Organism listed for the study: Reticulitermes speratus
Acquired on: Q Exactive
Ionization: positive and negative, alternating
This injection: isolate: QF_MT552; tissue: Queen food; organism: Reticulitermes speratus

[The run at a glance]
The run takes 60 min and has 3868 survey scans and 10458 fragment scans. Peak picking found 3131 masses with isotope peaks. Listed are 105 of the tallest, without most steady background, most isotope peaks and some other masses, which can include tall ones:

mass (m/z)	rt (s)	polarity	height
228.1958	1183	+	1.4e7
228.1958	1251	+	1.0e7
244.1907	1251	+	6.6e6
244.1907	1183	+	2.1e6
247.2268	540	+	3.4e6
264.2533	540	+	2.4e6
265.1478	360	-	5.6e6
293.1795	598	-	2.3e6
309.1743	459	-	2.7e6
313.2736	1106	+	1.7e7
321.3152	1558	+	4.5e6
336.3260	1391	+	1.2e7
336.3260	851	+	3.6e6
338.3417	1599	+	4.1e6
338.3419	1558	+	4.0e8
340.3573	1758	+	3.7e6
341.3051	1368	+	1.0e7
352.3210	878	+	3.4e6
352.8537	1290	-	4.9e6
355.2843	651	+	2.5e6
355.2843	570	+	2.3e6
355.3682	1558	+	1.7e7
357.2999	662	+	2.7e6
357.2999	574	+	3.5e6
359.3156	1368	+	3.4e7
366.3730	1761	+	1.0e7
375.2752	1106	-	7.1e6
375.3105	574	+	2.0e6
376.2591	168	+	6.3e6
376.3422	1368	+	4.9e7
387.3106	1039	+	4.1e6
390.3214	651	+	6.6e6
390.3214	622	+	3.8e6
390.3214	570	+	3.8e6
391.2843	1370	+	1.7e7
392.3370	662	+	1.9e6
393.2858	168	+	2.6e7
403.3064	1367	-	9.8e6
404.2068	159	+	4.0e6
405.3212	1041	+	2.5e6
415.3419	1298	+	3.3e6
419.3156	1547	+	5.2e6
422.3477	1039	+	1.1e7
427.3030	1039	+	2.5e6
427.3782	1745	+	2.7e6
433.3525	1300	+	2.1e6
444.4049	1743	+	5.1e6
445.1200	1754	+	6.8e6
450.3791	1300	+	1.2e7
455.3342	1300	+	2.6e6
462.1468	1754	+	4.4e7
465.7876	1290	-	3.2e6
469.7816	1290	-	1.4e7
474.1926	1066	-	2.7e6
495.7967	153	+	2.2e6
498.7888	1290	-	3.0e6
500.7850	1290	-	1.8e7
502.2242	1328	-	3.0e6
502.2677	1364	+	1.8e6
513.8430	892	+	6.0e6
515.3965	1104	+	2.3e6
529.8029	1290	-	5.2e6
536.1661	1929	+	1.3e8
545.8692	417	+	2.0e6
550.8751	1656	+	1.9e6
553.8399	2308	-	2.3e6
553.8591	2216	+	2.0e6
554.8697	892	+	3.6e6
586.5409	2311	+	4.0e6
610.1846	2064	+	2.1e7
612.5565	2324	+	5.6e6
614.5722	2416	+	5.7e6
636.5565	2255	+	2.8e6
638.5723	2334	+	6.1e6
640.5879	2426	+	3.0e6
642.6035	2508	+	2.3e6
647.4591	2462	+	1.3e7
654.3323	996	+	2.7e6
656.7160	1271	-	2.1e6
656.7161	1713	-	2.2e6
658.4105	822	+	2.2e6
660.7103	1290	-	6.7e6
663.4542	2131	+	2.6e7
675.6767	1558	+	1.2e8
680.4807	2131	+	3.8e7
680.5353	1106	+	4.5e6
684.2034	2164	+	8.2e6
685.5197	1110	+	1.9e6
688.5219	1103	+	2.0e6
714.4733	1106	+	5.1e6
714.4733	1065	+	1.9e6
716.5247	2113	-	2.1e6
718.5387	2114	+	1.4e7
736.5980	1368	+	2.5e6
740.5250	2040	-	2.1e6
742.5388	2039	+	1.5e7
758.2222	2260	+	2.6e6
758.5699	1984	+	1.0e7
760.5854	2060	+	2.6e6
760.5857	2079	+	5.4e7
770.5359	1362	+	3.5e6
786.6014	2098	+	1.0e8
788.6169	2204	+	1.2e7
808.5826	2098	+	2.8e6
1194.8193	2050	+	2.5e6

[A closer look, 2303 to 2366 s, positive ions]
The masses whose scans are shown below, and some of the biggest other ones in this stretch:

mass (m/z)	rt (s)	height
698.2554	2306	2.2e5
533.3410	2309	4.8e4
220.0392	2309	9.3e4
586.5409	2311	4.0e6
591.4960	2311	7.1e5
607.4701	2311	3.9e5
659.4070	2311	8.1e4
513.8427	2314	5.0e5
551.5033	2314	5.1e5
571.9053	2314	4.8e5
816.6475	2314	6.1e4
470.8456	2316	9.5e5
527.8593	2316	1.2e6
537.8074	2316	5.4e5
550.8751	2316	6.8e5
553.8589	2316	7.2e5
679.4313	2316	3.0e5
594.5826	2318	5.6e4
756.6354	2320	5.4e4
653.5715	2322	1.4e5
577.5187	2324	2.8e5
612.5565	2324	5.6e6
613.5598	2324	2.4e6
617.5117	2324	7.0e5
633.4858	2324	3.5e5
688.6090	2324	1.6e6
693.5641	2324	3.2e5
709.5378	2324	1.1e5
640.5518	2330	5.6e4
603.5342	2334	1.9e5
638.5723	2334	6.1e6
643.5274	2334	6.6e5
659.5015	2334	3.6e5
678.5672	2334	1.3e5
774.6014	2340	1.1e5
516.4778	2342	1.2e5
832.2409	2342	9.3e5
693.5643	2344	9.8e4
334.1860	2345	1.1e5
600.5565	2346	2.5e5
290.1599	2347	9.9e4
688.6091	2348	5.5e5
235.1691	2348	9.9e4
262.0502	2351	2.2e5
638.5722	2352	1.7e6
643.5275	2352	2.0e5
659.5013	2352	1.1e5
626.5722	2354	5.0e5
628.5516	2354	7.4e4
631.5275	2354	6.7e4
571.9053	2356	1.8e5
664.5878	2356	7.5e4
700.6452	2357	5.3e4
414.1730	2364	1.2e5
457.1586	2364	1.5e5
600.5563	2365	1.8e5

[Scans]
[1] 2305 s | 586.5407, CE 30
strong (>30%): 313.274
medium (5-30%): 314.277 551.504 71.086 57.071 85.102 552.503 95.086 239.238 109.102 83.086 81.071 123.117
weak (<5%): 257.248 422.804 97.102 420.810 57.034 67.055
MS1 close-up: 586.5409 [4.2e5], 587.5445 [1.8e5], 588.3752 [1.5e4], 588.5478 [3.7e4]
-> Level 3: DG 16:0_16:0 | C35H68O5 | [M+NH4]+. The spectrum gives chain length, not branching or attachment site.
Fragment ions:
57.071 = C4H9+
71.086 = C5H11+
81.071 = C6H9+
83.086 = C6H11+
85.102 = C6H13+
95.086 = C7H11+
97.102 = C7H13+
109.102 = C8H13+
123.117 = C9H15+
239.238 = C16H31O+
257.248 = C16H33O2+
313.274 = C19H37O3+
551.504 = C35H67O4+ loss of H2O + NH3

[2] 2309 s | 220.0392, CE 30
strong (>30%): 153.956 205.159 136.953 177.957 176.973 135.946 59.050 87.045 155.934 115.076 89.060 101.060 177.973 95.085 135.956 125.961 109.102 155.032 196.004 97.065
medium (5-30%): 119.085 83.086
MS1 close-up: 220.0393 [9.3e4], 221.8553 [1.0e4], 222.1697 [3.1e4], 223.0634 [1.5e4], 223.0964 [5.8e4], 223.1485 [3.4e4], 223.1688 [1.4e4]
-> Likely iron adduct ion: FeC7H16O4+.

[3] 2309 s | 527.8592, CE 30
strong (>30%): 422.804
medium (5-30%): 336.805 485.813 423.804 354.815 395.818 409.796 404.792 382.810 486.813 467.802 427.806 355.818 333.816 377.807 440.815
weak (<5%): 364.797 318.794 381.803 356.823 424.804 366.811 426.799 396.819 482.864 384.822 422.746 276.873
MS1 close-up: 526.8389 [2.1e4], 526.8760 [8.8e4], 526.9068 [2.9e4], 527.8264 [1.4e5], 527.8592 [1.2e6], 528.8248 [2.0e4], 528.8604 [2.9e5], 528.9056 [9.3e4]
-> Reads as inorganic or metal-containing ion.

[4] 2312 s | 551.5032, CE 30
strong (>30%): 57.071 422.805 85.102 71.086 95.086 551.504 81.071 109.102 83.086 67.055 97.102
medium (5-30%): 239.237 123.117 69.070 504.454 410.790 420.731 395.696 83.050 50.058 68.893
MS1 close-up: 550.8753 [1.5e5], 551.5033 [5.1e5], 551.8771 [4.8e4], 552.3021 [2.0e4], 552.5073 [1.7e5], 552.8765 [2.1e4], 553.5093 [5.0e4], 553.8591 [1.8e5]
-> Comes out with scan 1, and together they fit one molecule, C35H68O5, as [M+NH4]+ there and [M+H-H2O]+ here. That would make the ion C35H67O4+.
Fragment ions:
57.071 = C4H9+
67.055 = C5H7+
69.070 = C5H9+
71.086 = C5H11+
81.071 = C6H9+
83.050 = C5H7O+
83.086 = C6H11+
85.102 = C6H13+
95.086 = C7H11+
97.102 = C7H13+
109.102 = C8H13+
123.117 = C9H15+
239.237 = C16H31O+
504.454 = C33H60O3+•
551.504 = C35H67O4+ precursor

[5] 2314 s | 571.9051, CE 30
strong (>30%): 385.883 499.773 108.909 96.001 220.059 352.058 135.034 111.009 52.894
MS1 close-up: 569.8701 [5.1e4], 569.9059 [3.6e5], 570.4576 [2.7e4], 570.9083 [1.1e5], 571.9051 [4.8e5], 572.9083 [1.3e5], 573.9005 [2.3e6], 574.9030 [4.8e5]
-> Reads as inorganic or metal-containing ion. This scan alone may not settle the call.

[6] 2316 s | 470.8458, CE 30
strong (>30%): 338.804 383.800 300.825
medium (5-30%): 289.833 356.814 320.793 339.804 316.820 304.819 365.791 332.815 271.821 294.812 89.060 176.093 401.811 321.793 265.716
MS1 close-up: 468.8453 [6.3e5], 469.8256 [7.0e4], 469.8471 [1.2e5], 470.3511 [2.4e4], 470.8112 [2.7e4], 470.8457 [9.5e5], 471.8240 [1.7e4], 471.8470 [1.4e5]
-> Reads as inorganic or metal-containing ion.

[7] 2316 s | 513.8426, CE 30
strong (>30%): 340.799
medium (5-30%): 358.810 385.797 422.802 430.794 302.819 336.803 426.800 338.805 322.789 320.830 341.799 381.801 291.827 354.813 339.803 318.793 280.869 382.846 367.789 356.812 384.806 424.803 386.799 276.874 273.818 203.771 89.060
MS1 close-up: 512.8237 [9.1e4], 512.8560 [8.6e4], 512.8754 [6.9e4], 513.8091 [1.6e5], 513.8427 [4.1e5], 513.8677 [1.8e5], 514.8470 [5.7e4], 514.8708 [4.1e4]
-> Reads as inorganic or metal-containing ion.

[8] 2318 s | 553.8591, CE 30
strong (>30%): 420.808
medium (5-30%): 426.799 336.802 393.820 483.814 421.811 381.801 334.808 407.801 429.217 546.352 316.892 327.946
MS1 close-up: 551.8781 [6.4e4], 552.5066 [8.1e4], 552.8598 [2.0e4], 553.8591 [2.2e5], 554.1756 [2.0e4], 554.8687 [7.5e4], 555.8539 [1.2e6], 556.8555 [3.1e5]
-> Reads as inorganic or metal-containing ion.

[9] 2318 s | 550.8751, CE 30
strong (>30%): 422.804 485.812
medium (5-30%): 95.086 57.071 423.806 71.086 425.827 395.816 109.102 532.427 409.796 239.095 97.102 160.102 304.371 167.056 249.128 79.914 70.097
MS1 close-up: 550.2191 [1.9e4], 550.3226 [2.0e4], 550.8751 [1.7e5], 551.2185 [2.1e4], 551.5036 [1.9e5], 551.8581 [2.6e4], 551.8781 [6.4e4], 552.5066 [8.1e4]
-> Unknown. The spectrum may be mixed.

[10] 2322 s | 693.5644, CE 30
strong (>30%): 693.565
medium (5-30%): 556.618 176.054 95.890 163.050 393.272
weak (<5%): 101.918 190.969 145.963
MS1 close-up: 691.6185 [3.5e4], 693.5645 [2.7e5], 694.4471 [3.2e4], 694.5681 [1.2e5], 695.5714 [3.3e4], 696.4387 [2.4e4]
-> Ion formula probably C40H78NaO7+. Another ion of the same compound would help confirm this.

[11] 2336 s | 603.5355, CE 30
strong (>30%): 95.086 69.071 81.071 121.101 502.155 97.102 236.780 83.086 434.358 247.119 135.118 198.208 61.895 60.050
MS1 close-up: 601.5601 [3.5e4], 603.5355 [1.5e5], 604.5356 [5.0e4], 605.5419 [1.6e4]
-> Ion formula probably C39H71O4+.
Fragment ions:
69.071 = C5H9+
81.071 = C6H9+
83.086 = C6H11+
95.086 = C7H11+
97.102 = C7H13+
121.101 = C9H13+
135.118 = C10H15+

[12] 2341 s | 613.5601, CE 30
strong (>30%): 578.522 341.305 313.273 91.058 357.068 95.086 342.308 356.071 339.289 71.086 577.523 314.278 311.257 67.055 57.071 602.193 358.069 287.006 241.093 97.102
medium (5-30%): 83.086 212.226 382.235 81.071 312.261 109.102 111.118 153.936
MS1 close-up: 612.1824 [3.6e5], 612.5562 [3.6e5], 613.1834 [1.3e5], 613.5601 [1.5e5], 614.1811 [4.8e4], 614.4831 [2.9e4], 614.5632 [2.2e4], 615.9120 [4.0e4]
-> The ion is C37H74NO5+. The selected precursor is its M+1 isotope peak. The spectrum may be mixed.

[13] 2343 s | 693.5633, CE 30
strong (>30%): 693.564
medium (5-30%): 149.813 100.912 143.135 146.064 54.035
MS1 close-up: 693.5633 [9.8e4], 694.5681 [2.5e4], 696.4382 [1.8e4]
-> The ion is C40H78NaO7+. Another ion of the same compound would help confirm this. Some main peaks are unassigned, so the spectrum may be mixed.

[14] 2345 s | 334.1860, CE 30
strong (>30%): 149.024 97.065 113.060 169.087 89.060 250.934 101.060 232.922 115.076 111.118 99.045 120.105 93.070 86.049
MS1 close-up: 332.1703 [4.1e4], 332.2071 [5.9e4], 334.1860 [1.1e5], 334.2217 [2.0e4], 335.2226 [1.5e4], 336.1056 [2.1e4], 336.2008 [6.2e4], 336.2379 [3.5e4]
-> Ion formula probably C15H28NO7+.
Fragment ions:
89.060 = C4H9O2+
93.070 = C7H9+
97.065 = C6H9O+
99.045 = C5H7O2+
101.060 = C5H9O2+
111.118 = C8H15+
113.060 = C6H9O2+
115.076 = C6H11O2+
149.024 = C8H5O3+
169.087 = C9H13O3+

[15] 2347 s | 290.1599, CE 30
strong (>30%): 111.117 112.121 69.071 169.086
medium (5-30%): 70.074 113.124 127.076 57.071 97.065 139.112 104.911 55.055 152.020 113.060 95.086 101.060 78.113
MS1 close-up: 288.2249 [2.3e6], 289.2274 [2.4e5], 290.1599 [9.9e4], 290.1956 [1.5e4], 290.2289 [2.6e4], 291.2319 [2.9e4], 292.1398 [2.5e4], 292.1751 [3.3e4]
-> Ion formula probably C13H24NO6+.
Fragment ions:
55.055 = C4H7+
57.071 = C4H9+
69.071 = C5H9+
95.086 = C7H11+
97.065 = C6H9O+
101.060 = C5H9O2+
111.117 = C8H15+
113.060 = C6H9O2+
127.076 = C7H11O2+
139.112 = C9H15O+
152.020 = C3H6NO6+
169.086 = C9H13O3+

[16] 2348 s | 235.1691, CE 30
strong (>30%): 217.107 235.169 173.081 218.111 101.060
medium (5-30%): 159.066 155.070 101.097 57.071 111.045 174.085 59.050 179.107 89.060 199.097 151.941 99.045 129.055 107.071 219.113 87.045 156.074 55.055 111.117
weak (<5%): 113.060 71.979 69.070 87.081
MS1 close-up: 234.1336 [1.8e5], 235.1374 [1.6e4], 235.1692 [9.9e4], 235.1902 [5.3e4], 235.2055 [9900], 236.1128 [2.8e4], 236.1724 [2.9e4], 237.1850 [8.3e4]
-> Ion formula probably C15H23O2+. This spectrum alone may not be enough to confirm it. Some main peaks are unassigned, so the spectrum may be mixed.

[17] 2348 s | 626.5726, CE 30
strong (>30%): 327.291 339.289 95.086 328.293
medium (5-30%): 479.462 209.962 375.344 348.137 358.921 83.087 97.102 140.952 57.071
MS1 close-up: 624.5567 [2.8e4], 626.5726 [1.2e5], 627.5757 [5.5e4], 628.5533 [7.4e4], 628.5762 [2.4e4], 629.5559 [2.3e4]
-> Ion formula probably C38H76NO5+.

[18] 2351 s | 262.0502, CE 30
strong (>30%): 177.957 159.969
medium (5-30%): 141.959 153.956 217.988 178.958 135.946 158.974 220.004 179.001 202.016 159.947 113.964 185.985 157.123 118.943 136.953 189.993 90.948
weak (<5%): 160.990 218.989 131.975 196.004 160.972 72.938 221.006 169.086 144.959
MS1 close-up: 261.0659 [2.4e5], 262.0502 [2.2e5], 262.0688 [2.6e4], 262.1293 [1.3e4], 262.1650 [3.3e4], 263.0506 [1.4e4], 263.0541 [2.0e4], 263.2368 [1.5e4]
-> Likely iron adduct ion: FeC9H18O5+.

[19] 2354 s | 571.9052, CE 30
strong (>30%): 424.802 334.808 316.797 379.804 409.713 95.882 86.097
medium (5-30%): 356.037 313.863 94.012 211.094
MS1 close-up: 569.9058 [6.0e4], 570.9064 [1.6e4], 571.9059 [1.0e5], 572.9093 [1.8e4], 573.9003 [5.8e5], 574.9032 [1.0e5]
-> Reads as inorganic or metal-containing ion.

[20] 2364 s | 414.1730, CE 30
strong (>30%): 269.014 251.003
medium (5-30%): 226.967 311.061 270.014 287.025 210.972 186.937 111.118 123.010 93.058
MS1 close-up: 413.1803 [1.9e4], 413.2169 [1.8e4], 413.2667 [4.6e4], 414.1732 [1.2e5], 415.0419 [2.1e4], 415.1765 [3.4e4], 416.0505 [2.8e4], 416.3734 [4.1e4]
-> Likely iron adduct ion: FeC16H38O6S+.

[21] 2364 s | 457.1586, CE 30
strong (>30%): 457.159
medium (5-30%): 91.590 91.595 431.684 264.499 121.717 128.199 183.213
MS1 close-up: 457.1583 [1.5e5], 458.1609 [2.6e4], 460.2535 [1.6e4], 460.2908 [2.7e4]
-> Ion formula probably C21H26N2NaO8+. Another ion of the same compound would help confirm this.

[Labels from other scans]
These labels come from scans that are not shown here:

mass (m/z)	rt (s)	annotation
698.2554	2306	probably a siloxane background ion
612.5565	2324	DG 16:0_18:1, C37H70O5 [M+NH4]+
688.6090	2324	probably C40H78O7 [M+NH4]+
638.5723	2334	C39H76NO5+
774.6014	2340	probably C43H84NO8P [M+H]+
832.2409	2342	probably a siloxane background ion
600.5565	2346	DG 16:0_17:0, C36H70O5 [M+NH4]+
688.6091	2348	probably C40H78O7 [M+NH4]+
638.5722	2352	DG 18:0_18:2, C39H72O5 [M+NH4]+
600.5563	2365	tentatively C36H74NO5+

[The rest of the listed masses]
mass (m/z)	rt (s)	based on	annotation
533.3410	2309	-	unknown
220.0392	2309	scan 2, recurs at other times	probably an iron adduct ion (perhaps background, or a peak's tail)
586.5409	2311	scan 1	DG 16:0_16:0, C35H68O5 [M+NH4]+
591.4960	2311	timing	probably [M+Na]+ of the molecule that gives 586.5409 (DG 16:0_16:0)
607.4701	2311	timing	probably [M+K]+ of the molecule that gives 586.5409 (DG 16:0_16:0)
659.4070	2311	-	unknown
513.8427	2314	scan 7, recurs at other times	probably an inorganic or metal-containing ion (perhaps background, or a peak's tail)
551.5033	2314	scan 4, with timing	probably [M+H-H2O]+ of the molecule that gives 586.5409 (DG 16:0_16:0)
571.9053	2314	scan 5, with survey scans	probably an isotope peak of 569.9060
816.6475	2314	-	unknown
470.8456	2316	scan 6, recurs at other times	probably an inorganic or metal-containing ion (perhaps background, or a peak's tail)
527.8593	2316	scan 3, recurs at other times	probably an inorganic or metal-containing ion (perhaps background, or a peak's tail)
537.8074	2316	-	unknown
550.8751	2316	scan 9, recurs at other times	unknown (perhaps background, or a peak's tail)
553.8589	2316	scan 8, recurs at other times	probably an inorganic or metal-containing ion (perhaps background, or a peak's tail)
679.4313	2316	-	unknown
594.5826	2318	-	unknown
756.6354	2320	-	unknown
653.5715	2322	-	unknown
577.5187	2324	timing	probably [M+H-H2O]+ of the molecule that gives 612.5565 (DG 16:0_18:1)
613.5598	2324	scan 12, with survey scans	probably an isotope peak of 612.5565
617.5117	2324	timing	probably [M+Na]+ of the molecule that gives 612.5565 (DG 16:0_18:1)
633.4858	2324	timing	probably [M+K]+ of the molecule that gives 612.5565 (DG 16:0_18:1)
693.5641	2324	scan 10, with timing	probably [M+Na]+ of the molecule that gives 688.6090 (C40H78O7)
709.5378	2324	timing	probably [M+K]+ of the molecule that gives 688.6090 (C40H78O7)
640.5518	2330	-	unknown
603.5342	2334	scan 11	tentatively C39H71O4+
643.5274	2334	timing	probably [M+Na]+ of the molecule that gives 638.5723 (C39H72O5)
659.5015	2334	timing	probably [M+K]+ of the molecule that gives 638.5723 (C39H72O5)
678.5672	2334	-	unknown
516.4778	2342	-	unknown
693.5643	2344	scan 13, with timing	probably [M+Na]+ of the molecule that gives 688.6091 (C40H78O7)
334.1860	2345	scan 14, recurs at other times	tentatively C15H28NO7+ (perhaps background, or a peak's tail)
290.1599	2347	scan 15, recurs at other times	tentatively C13H24NO6+ (perhaps background, or a peak's tail)
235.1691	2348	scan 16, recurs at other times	tentatively C15H23O2+ (the spectrum may be mixed) (perhaps background, or a peak's tail)
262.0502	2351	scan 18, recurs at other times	probably an iron adduct ion (perhaps background, or a peak's tail)
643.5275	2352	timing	probably [M+Na]+ of the molecule that gives 638.5722 (DG 18:0_18:2)
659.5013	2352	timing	probably [M+K]+ of the molecule that gives 638.5722 (DG 18:0_18:2)
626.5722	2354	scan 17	tentatively C38H76NO5+
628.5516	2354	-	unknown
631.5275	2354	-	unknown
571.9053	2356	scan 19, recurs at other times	probably an inorganic or metal-containing ion (perhaps background, or a peak's tail)
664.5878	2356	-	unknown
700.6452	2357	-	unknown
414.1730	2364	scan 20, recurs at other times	probably an iron adduct ion (perhaps background, or a peak's tail)
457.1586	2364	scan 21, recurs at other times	tentatively C21H26N2NaO8+ (perhaps background, or a peak's tail)

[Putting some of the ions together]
- At 2311 s, 4 masses probably come from one molecule, DG 16:0_16:0 (C35H68O5): 586.5409 [M+NH4]+, 591.4960 [M+Na]+, 607.4701 [M+K]+ and 551.5033 [M+H-H2O]+.
- At 2324 s, 4 masses probably come from one molecule, DG 16:0_18:1 (C37H70O5): 612.5565 [M+NH4]+, 617.5117 [M+Na]+, 633.4858 [M+K]+ and 577.5187 [M+H-H2O]+.
- At 2324 s, 3 masses probably come from one molecule, C40H78O7: 688.6090 [M+NH4]+, 693.5641 [M+Na]+ and 709.5378 [M+K]+.
- At 2334 s, 3 masses probably come from one molecule, C39H72O5: 638.5723 [M+NH4]+, 643.5274 [M+Na]+ and 659.5015 [M+K]+.
- At 2348 s, 2 masses probably come from one molecule, C40H78O7: 688.6091 [M+NH4]+ and 693.5643 [M+Na]+.
- At 2352 s, 3 masses probably come from one molecule, DG 18:0_18:2 (C39H72O5): 638.5722 [M+NH4]+, 643.5275 [M+Na]+ and 659.5013 [M+K]+.